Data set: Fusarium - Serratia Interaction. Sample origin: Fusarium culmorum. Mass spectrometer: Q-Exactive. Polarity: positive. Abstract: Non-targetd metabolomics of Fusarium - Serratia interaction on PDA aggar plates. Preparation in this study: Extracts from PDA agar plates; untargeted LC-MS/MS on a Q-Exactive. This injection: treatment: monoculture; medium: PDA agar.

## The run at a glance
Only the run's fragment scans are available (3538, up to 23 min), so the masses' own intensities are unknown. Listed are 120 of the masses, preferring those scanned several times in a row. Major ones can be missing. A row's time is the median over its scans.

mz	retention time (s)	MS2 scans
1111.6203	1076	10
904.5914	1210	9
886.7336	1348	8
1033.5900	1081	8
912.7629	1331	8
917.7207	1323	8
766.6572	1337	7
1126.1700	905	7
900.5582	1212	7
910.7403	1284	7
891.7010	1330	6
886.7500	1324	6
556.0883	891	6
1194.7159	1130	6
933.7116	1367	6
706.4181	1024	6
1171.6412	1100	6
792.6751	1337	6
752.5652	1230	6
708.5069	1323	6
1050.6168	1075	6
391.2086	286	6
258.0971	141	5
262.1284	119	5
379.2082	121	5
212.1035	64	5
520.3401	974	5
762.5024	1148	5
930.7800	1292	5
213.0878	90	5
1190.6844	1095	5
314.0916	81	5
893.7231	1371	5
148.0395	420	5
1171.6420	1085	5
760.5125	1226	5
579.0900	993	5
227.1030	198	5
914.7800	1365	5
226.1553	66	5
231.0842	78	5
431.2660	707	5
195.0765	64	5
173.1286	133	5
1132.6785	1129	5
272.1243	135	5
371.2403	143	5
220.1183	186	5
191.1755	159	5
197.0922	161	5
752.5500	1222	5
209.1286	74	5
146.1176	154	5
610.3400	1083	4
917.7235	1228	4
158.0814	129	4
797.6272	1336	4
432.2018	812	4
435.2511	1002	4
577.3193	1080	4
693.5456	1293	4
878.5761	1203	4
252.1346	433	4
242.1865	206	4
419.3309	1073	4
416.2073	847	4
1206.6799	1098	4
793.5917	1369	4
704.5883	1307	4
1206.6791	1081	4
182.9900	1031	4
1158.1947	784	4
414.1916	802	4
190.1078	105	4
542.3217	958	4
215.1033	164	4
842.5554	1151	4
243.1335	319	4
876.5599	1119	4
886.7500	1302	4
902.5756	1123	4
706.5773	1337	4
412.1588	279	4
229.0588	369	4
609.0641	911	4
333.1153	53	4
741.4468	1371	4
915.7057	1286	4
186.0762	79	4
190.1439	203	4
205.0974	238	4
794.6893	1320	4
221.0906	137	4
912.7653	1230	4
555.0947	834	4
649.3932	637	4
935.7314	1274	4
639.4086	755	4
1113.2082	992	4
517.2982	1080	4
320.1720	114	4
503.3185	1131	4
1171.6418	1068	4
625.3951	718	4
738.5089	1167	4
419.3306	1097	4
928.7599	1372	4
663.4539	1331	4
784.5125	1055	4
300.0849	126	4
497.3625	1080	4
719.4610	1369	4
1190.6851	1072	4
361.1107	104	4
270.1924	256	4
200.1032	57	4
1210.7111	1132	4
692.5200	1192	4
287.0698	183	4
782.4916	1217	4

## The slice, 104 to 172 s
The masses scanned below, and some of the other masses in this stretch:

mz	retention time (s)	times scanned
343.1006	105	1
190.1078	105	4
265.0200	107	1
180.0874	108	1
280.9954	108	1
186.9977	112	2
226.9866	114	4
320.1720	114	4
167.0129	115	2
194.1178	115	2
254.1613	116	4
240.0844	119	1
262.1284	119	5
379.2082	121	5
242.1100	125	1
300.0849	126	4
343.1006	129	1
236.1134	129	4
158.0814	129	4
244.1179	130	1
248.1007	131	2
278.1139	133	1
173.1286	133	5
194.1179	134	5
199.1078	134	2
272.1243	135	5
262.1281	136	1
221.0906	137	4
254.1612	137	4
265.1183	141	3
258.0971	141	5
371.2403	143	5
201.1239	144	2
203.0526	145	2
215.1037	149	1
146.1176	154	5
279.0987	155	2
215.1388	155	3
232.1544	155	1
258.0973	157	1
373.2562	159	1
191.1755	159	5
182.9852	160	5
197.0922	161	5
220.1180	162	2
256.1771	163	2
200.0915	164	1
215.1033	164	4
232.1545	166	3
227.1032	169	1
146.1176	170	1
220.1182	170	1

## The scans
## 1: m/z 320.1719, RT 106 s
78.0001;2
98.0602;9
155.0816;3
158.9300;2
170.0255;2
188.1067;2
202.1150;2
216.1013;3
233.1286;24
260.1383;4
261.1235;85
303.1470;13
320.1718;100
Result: Tentatively N=C(N)NCCCC1NC(=O)C(Cc2ccc(O)cc2)NC1=O or a related isomer (C15H21N5O3, [M+H]+). Confidence 0.67.
Peak formulas, by exact mass: 98.0602: C5H8NO+; 233.1286: C13H17N2O2+; 260.1383: C14H18N3O2+; 261.1235: C14H17N2O3+; 303.1470: C15H19N4O3+; 320.1718: C15H22N5O3+ precursor

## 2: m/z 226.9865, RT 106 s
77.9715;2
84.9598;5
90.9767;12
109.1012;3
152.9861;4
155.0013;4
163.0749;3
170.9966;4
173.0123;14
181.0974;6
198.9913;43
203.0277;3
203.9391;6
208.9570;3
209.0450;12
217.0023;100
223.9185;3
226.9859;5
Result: Likely metal adduct ion. Confidence 0.67.

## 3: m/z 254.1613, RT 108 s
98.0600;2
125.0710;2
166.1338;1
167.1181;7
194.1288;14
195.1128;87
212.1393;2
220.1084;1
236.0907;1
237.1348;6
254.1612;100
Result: Tentatively Verpacamide A, NC(N)=NCCCC1NC(=O)C2CCCN2C1=O or a related isomer (C11H19N5O2, [M+H]+). Confidence 0.60. Likely class: Carboxylic acids and derivatives.
Peak formulas, by exact mass: 167.1181: C9H15N2O+; 194.1288: C10H16N3O+; 195.1128: C10H15N2O2+; 237.1348: C11H17N4O2+; 254.1612: C11H20N5O2+ precursor

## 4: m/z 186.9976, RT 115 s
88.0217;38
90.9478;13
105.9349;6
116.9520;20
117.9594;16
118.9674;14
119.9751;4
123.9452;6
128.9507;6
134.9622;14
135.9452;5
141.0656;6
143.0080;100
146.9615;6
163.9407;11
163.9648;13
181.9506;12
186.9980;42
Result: Likely inorganic or metal-containing ion. Confidence 0.80.

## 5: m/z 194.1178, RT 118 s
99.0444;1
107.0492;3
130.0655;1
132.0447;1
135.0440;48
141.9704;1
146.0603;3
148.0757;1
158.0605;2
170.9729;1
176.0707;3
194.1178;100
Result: Tentatively (4-carboxyphenyl)methyl-trimethylazanium, C[N+](C)(C)Cc1ccc(C(=O)O)cc1 or a related isomer (C11H16NO2, [M]+). Confidence 0.51.
Ranked candidates for C11H16NO2 [M]+: 33% (4-carboxyphenyl)methyl-trimethylazanium, C[N+](C)(C)Cc1ccc(C(=O)O)cc1; 6% (3-carboxyphenyl)methyl-trimethylazanium, C[N+](C)(C)Cc1cccc(C(=O)O)c1; 61% none of these
Peak formulas, by exact mass: 107.0492: C7H7O+; 135.0440: C8H7O2+; 146.0603: C9H8NO+; 194.1178: C11H16NO2+ precursor

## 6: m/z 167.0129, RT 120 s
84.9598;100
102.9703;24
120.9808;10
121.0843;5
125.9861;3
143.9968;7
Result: Likely inorganic or metal-containing ion. Confidence 0.80.

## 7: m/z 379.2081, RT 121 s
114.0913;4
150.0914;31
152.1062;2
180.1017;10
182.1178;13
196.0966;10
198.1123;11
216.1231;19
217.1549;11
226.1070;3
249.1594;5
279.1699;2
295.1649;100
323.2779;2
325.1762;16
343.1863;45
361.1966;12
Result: C16H31N2O8+; most likely C16H30N2O8 as [M+H]+. No structure assigned. Confidence 0.99. Likely class: Carboxylic acids and derivatives.
Ranked candidates for C16H30N2O8 [M+H]+: 15% CC(C)C(NC(=O)C(NCC(=O)C(O)C(O)C(O)CO)C(C)C)C(=O)O (in silico); 4% CC(C)C(NC(=O)C(NCC1(O)OCC(O)C(O)C1O)C(C)C)C(=O)O (in silico); 81% none of these
Peak formulas, by exact mass: 114.0913: C6H12NO+; 150.0914: C9H12NO+; 180.1017: C10H14NO2+; 182.1178: C10H16NO2+; 196.0966: C10H14NO3+; 198.1123: C10H16NO3+; 216.1231: C10H18NO4+; 217.1549: C10H21N2O3+; 249.1594: C14H21N2O2+; 295.1649: C15H23N2O4+; 325.1762: C16H25N2O5+; 343.1863: C16H27N2O6+; 361.1966: C16H29N2O7+

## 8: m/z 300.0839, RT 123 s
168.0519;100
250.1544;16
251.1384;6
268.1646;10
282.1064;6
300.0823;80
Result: Unassigned.

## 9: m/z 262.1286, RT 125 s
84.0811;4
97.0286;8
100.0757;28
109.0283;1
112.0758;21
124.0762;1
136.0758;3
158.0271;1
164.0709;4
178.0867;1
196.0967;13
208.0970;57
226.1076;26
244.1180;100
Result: C11H20NO6+; most likely C11H19NO6 as [M+H]+. No structure assigned. Confidence 0.98.
Ranked candidates for C11H19NO6 [M+H]+: 12% O=C1CCCCN1CC1(O)OC(CO)C(O)C1O (in silico); 7% CC1CCC(=O)N1CC1(O)OCC(O)C(O)C1O; 5% O=C1CCCCN1CC1(O)OCC(O)C(O)C1O (in silico); 5% O=C1CCCCN1C1OC(CO)C(O)C(O)C1O; 71% none of these
Peak formulas, by exact mass: 84.0811: C5H10N+; 97.0286: C5H5O2+; 100.0757: C5H10NO+; 112.0758: C6H10NO+; 196.0967: C10H14NO3+; 208.0970: C11H14NO3+; 226.1076: C11H16NO4+; 244.1180: C11H18NO5+

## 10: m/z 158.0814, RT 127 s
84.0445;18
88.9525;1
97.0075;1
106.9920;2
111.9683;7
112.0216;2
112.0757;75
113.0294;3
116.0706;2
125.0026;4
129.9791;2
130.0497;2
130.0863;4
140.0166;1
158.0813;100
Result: Composition C7H12NO3+; not identified further. Confidence 1.00. Likely class: Carboxylic acids and derivatives.
Ranked candidates: 10% 2-(ethylamino)pentanedioic acid, CCNC(CCC(=O)O)C(=O)O as [M+H-H2O]+; 6% 1-ethyl-5-oxopyrrolidine-2-carboxylic acid, CCN1C(=O)CCC1C(=O)O as [M+H]+; 84% none of these
Peak formulas, by exact mass: 84.0445: C4H6NO+; 112.0757: C6H10NO+; 130.0863: C6H12NO2+; 158.0813: C7H12NO3+ precursor

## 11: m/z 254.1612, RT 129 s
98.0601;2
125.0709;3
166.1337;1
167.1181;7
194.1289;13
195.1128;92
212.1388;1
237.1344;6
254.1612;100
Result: Composition C11H20N5O2+; not identified further. Confidence 1.00. Likely class: Carboxylic acids and derivatives.
Peak formulas, by exact mass: 167.1181: C9H15N2O+; 194.1289: C10H16N3O+; 195.1128: C10H15N2O2+; 237.1344: C11H17N4O2+; 254.1612: C11H20N5O2+ precursor

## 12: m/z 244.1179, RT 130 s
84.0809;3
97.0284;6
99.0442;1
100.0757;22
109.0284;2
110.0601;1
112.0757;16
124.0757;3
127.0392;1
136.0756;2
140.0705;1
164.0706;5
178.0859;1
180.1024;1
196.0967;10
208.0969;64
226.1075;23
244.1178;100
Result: Composition C11H18NO5+; not identified further. Confidence 0.99. Likely class: Organooxygen compounds.
Peak formulas, by exact mass: 84.0809: C5H10N+; 97.0284: C5H5O2+; 100.0757: C5H10NO+; 112.0757: C6H10NO+; 124.0757: C7H10NO+; 164.0706: C9H10NO2+; 196.0967: C10H14NO3+; 208.0969: C11H14NO3+; 226.1075: C11H16NO4+; 244.1178: C11H18NO5+ precursor

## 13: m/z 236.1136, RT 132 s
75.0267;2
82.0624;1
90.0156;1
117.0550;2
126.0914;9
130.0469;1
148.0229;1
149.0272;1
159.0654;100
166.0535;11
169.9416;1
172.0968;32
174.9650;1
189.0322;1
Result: Composition C9H18NO6+; not identified further. Confidence 1.00.
Peak formulas, by exact mass: 159.0654: C7H11O4+; 172.0968: C8H14NO3+

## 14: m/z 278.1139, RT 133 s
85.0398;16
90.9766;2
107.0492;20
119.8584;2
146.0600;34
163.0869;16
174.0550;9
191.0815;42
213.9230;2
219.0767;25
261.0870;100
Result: C13H16N3O4+; most likely C13H15N3O4 as [M+H]+. No structure assigned. Confidence 0.82.
Ranked candidates for C13H15N3O4 [M+H]+: 18% NC(=O)CC1NC(=O)C(Cc2ccc(O)cc2)NC1=O (in silico); 82% none of these
Peak formulas, by exact mass: 85.0398: C3H5N2O+; 107.0492: C7H7O+; 146.0600: C9H8NO+; 163.0869: C9H11N2O+; 174.0550: C10H8NO2+; 191.0815: C10H11N2O2+; 219.0767: C11H11N2O3+; 261.0870: C13H13N2O4+

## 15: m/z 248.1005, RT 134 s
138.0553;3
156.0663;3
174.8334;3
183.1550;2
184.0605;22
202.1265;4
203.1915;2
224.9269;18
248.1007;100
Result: By mass alone: 156.0663 C7H10NO3+, 138.0553 C7H8NO2+.

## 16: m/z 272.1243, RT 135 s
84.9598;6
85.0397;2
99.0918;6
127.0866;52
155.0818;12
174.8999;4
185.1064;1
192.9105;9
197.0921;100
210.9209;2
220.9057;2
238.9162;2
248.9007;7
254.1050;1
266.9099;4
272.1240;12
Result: C11H18N3O5+; most likely C11H17N3O5 as [M+H]+. No structure assigned. Confidence 0.97. Likely class: Carboxylic acids and derivatives.
Peak formulas, by exact mass: 99.0918: C5H11N2+; 127.0866: C6H11N2O+; 155.0818: C7H11N2O2+; 197.0921: C9H13N2O3+; 272.1240: C11H18N3O5+ precursor

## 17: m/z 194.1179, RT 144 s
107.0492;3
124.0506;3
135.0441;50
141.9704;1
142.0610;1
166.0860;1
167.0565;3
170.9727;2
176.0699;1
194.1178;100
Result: Composition C11H16NO2+; not identified further. Confidence 0.99.
Peak formulas, by exact mass: 107.0492: C7H7O+; 135.0441: C8H7O2+; 194.1178: C11H16NO2+ precursor

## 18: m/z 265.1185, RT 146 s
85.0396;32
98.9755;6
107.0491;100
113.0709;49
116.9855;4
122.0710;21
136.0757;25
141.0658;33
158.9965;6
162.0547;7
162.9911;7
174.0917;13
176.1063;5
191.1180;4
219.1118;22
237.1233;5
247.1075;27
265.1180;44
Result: Tentatively CC(O)C1NC(=O)C(Cc2ccc(O)cc2)NC1=O or a related isomer (C13H16N2O4, [M+H]+). Confidence 0.58.
Peak formulas, by exact mass: 85.0396: C3H5N2O+; 107.0491: C7H7O+; 113.0709: C5H9N2O+; 136.0757: C8H10NO+; 141.0658: C6H9N2O2+; 162.0547: C9H8NO2+; 174.0917: C11H12NO+; 176.1063: C11H14NO+; 191.1180: C11H15N2O+; 219.1118: C12H15N2O2+; 237.1233: C12H17N2O3+; 247.1075: C13H15N2O3+; 265.1180: C13H17N2O4+ precursor

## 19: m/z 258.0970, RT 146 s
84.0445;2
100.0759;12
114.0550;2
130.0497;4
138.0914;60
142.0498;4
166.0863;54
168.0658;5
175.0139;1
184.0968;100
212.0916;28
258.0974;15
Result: C11H16NO6+; most likely C11H15NO6 as [M+H]+. No structure assigned. Confidence 0.89.
Ranked candidates for C11H15NO6 [M+H]+: 12% 2-(3,4-dimethyl-2,5-dioxopyrrolidin-1-yl)pentanedioic acid, CC1C(=O)N(C(CCC(=O)O)C(=O)O)C(=O)C1C; 10% 2-(4-methyl-2,6-dioxopiperidin-1-yl)pentanedioic acid, CC1CC(=O)N(C(CCC(=O)O)C(=O)O)C(=O)C1; 6% O=C(O)C(=O)CCCCN1C(=O)CCC1C(=O)O (in silico); 72% none of these
Peak formulas, by exact mass: 100.0759: C5H10NO+; 138.0914: C8H12NO+; 142.0498: C6H8NO3+; 166.0863: C9H12NO2+; 168.0658: C8H10NO3+; 184.0968: C9H14NO3+; 212.0916: C10H14NO4+; 258.0974: C11H16NO6+ precursor

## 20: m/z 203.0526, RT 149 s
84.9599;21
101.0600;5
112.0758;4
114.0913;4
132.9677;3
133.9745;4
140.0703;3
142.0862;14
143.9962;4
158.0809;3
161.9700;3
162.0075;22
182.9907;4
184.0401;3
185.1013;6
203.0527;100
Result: By mass alone: 101.0600 C5H9O2+.

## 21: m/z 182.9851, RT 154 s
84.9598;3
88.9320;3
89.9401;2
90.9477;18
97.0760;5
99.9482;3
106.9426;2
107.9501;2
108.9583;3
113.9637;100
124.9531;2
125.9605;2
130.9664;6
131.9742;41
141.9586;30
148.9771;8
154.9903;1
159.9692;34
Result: Likely inorganic or metal-containing ion. Confidence 0.80.

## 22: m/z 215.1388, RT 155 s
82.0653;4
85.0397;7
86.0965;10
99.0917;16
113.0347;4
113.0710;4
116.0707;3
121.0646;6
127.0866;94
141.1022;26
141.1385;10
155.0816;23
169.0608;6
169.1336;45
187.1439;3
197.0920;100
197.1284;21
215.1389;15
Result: C10H19N2O3+; most likely C10H18N2O3 as [M+H]+. No structure assigned. Confidence 0.97.
Peak formulas, by exact mass: 82.0653: C5H8N+; 85.0397: C3H5N2O+; 86.0965: C5H12N+; 99.0917: C5H11N2+; 113.0347: C4H5N2O2+; 121.0646: C8H9O+; 127.0866: C6H11N2O+; 141.1022: C7H13N2O+; 141.1385: C8H17N2+; 155.0816: C7H11N2O2+; 169.1336: C9H17N2O+; 197.1284: C10H17N2O2+; 215.1389: C10H19N2O3+ precursor

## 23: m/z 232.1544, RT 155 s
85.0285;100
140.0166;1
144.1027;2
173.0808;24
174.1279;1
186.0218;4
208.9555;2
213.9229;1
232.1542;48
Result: [M+H]+ of CAR 4:0, C11H21NO4 (rule-based lipid annotation).
Peak formulas, by exact mass: 85.0285: C4H5O2+; 173.0808: C8H13O4+; 232.1542: C11H22NO4+ precursor

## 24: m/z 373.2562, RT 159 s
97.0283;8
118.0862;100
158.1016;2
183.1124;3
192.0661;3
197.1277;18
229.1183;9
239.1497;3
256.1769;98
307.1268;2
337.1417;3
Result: By mass alone: 118.0862 C5H12NO2+.

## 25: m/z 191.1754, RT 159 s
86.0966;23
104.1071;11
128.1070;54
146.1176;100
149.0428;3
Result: C9H23N2O2+; most likely C9H19NO2 as [M+NH4]+. No structure assigned. Confidence 0.84.
Ranked candidates for C9H19NO2 [M+NH4]+: 43% N-(5-hydroxypentyl)butanamide, CCCC(=O)NCCCCCO; 57% none of these
Peak formulas, by exact mass: 86.0966: C5H12N+; 104.1071: C5H14NO+; 128.1070: C7H14NO+; 146.1176: C7H16NO2+

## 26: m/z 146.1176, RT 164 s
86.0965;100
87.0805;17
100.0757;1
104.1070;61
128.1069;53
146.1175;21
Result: Composition C7H16NO2+; not identified further. Confidence 1.00.
Peak formulas, by exact mass: 86.0965: C5H12N+; 87.0805: C5H11O+; 104.1070: C5H14NO+; 128.1069: C7H14NO+; 146.1175: C7H16NO2+ precursor

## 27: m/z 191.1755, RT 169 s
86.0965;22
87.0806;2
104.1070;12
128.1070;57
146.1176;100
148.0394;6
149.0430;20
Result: C9H23N2O2+; most likely C9H19NO2 as [M+NH4]+. No structure assigned. Confidence 0.84.
Ranked candidates for C9H19NO2 [M+NH4]+: 43% N-(5-hydroxypentyl)butanamide, CCCC(=O)NCCCCCO; 57% none of these
Peak formulas, by exact mass: 86.0965: C5H12N+; 104.1070: C5H14NO+; 128.1070: C7H14NO+; 146.1176: C7H16NO2+

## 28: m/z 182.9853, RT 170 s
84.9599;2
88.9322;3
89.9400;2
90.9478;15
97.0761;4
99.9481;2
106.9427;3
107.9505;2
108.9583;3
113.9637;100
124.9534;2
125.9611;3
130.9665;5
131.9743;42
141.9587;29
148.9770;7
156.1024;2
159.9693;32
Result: Likely inorganic or metal-containing ion. Confidence 0.80.

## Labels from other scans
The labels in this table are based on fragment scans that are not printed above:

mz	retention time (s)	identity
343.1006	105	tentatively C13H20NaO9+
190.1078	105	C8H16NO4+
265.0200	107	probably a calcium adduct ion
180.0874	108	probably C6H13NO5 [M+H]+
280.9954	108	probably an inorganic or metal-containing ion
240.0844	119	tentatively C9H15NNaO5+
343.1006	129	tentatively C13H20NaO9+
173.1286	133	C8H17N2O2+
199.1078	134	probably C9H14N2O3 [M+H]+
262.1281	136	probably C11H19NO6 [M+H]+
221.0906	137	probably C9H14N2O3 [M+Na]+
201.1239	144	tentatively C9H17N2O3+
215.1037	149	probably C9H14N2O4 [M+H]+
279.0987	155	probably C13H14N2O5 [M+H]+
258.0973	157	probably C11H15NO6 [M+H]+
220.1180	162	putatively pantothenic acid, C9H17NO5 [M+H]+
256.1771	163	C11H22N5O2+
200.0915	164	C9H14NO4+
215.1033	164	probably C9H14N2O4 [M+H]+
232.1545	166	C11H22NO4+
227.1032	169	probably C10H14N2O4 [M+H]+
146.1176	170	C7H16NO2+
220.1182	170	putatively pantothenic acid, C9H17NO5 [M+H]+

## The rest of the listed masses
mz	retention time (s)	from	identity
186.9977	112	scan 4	probably an inorganic or metal-containing ion
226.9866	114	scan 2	probably a metal adduct ion
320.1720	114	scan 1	tentatively N=C(N)NCCCC1NC(=O)C(Cc2ccc(O)cc2)NC1=O or an isomer, C15H21N5O3 [M+H]+
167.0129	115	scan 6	probably an inorganic or metal-containing ion
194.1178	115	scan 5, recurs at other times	tentatively (4-carboxyphenyl)methyl-trimethylazanium or an isomer, C11H16NO2 [M]+, usually a lab contaminant (perhaps background, or a peak's tail)
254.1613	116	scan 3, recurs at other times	tentatively Verpacamide A or an isomer, C11H19N5O2 [M+H]+ (perhaps background, or a peak's tail)
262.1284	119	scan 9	probably C11H19NO6 [M+H]+
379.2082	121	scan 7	probably C16H30N2O8 [M+H]+
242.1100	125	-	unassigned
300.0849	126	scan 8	unassigned
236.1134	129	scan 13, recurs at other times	C9H18NO6+ (perhaps background, or a peak's tail)
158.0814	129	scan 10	C7H12NO3+
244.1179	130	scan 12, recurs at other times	C11H18NO5+ (perhaps background, or a peak's tail)
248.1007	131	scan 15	unassigned
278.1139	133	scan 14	probably C13H15N3O4 [M+H]+
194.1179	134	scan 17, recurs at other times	C11H16NO2+ (perhaps background, or a peak's tail)
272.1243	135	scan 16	probably C11H17N3O5 [M+H]+
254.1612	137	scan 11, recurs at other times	C11H20N5O2+ (perhaps background, or a peak's tail)
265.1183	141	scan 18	tentatively CC(O)C1NC(=O)C(Cc2ccc(O)cc2)NC1=O or an isomer, C13H16N2O4 [M+H]+
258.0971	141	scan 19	probably C11H15NO6 [M+H]+
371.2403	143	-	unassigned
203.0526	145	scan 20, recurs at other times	unassigned (perhaps background, or a peak's tail)
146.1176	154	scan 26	C7H16NO2+
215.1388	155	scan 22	probably C10H18N2O3 [M+H]+
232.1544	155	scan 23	CAR 4:0, C11H21NO4 [M+H]+
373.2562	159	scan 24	unassigned
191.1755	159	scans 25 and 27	probably C9H19NO2 [M+NH4]+
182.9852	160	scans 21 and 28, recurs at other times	probably an inorganic or metal-containing ion (perhaps background, or a peak's tail)
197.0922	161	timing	probably [M+H-H2O]+ of the molecule that gives 215.1033 (C9H14N2O4)

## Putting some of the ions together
- At 164 s, 2 masses probably come from one molecule, C9H14N2O4: 215.1033 [M+H]+ and 197.0922 [M+H-H2O]+.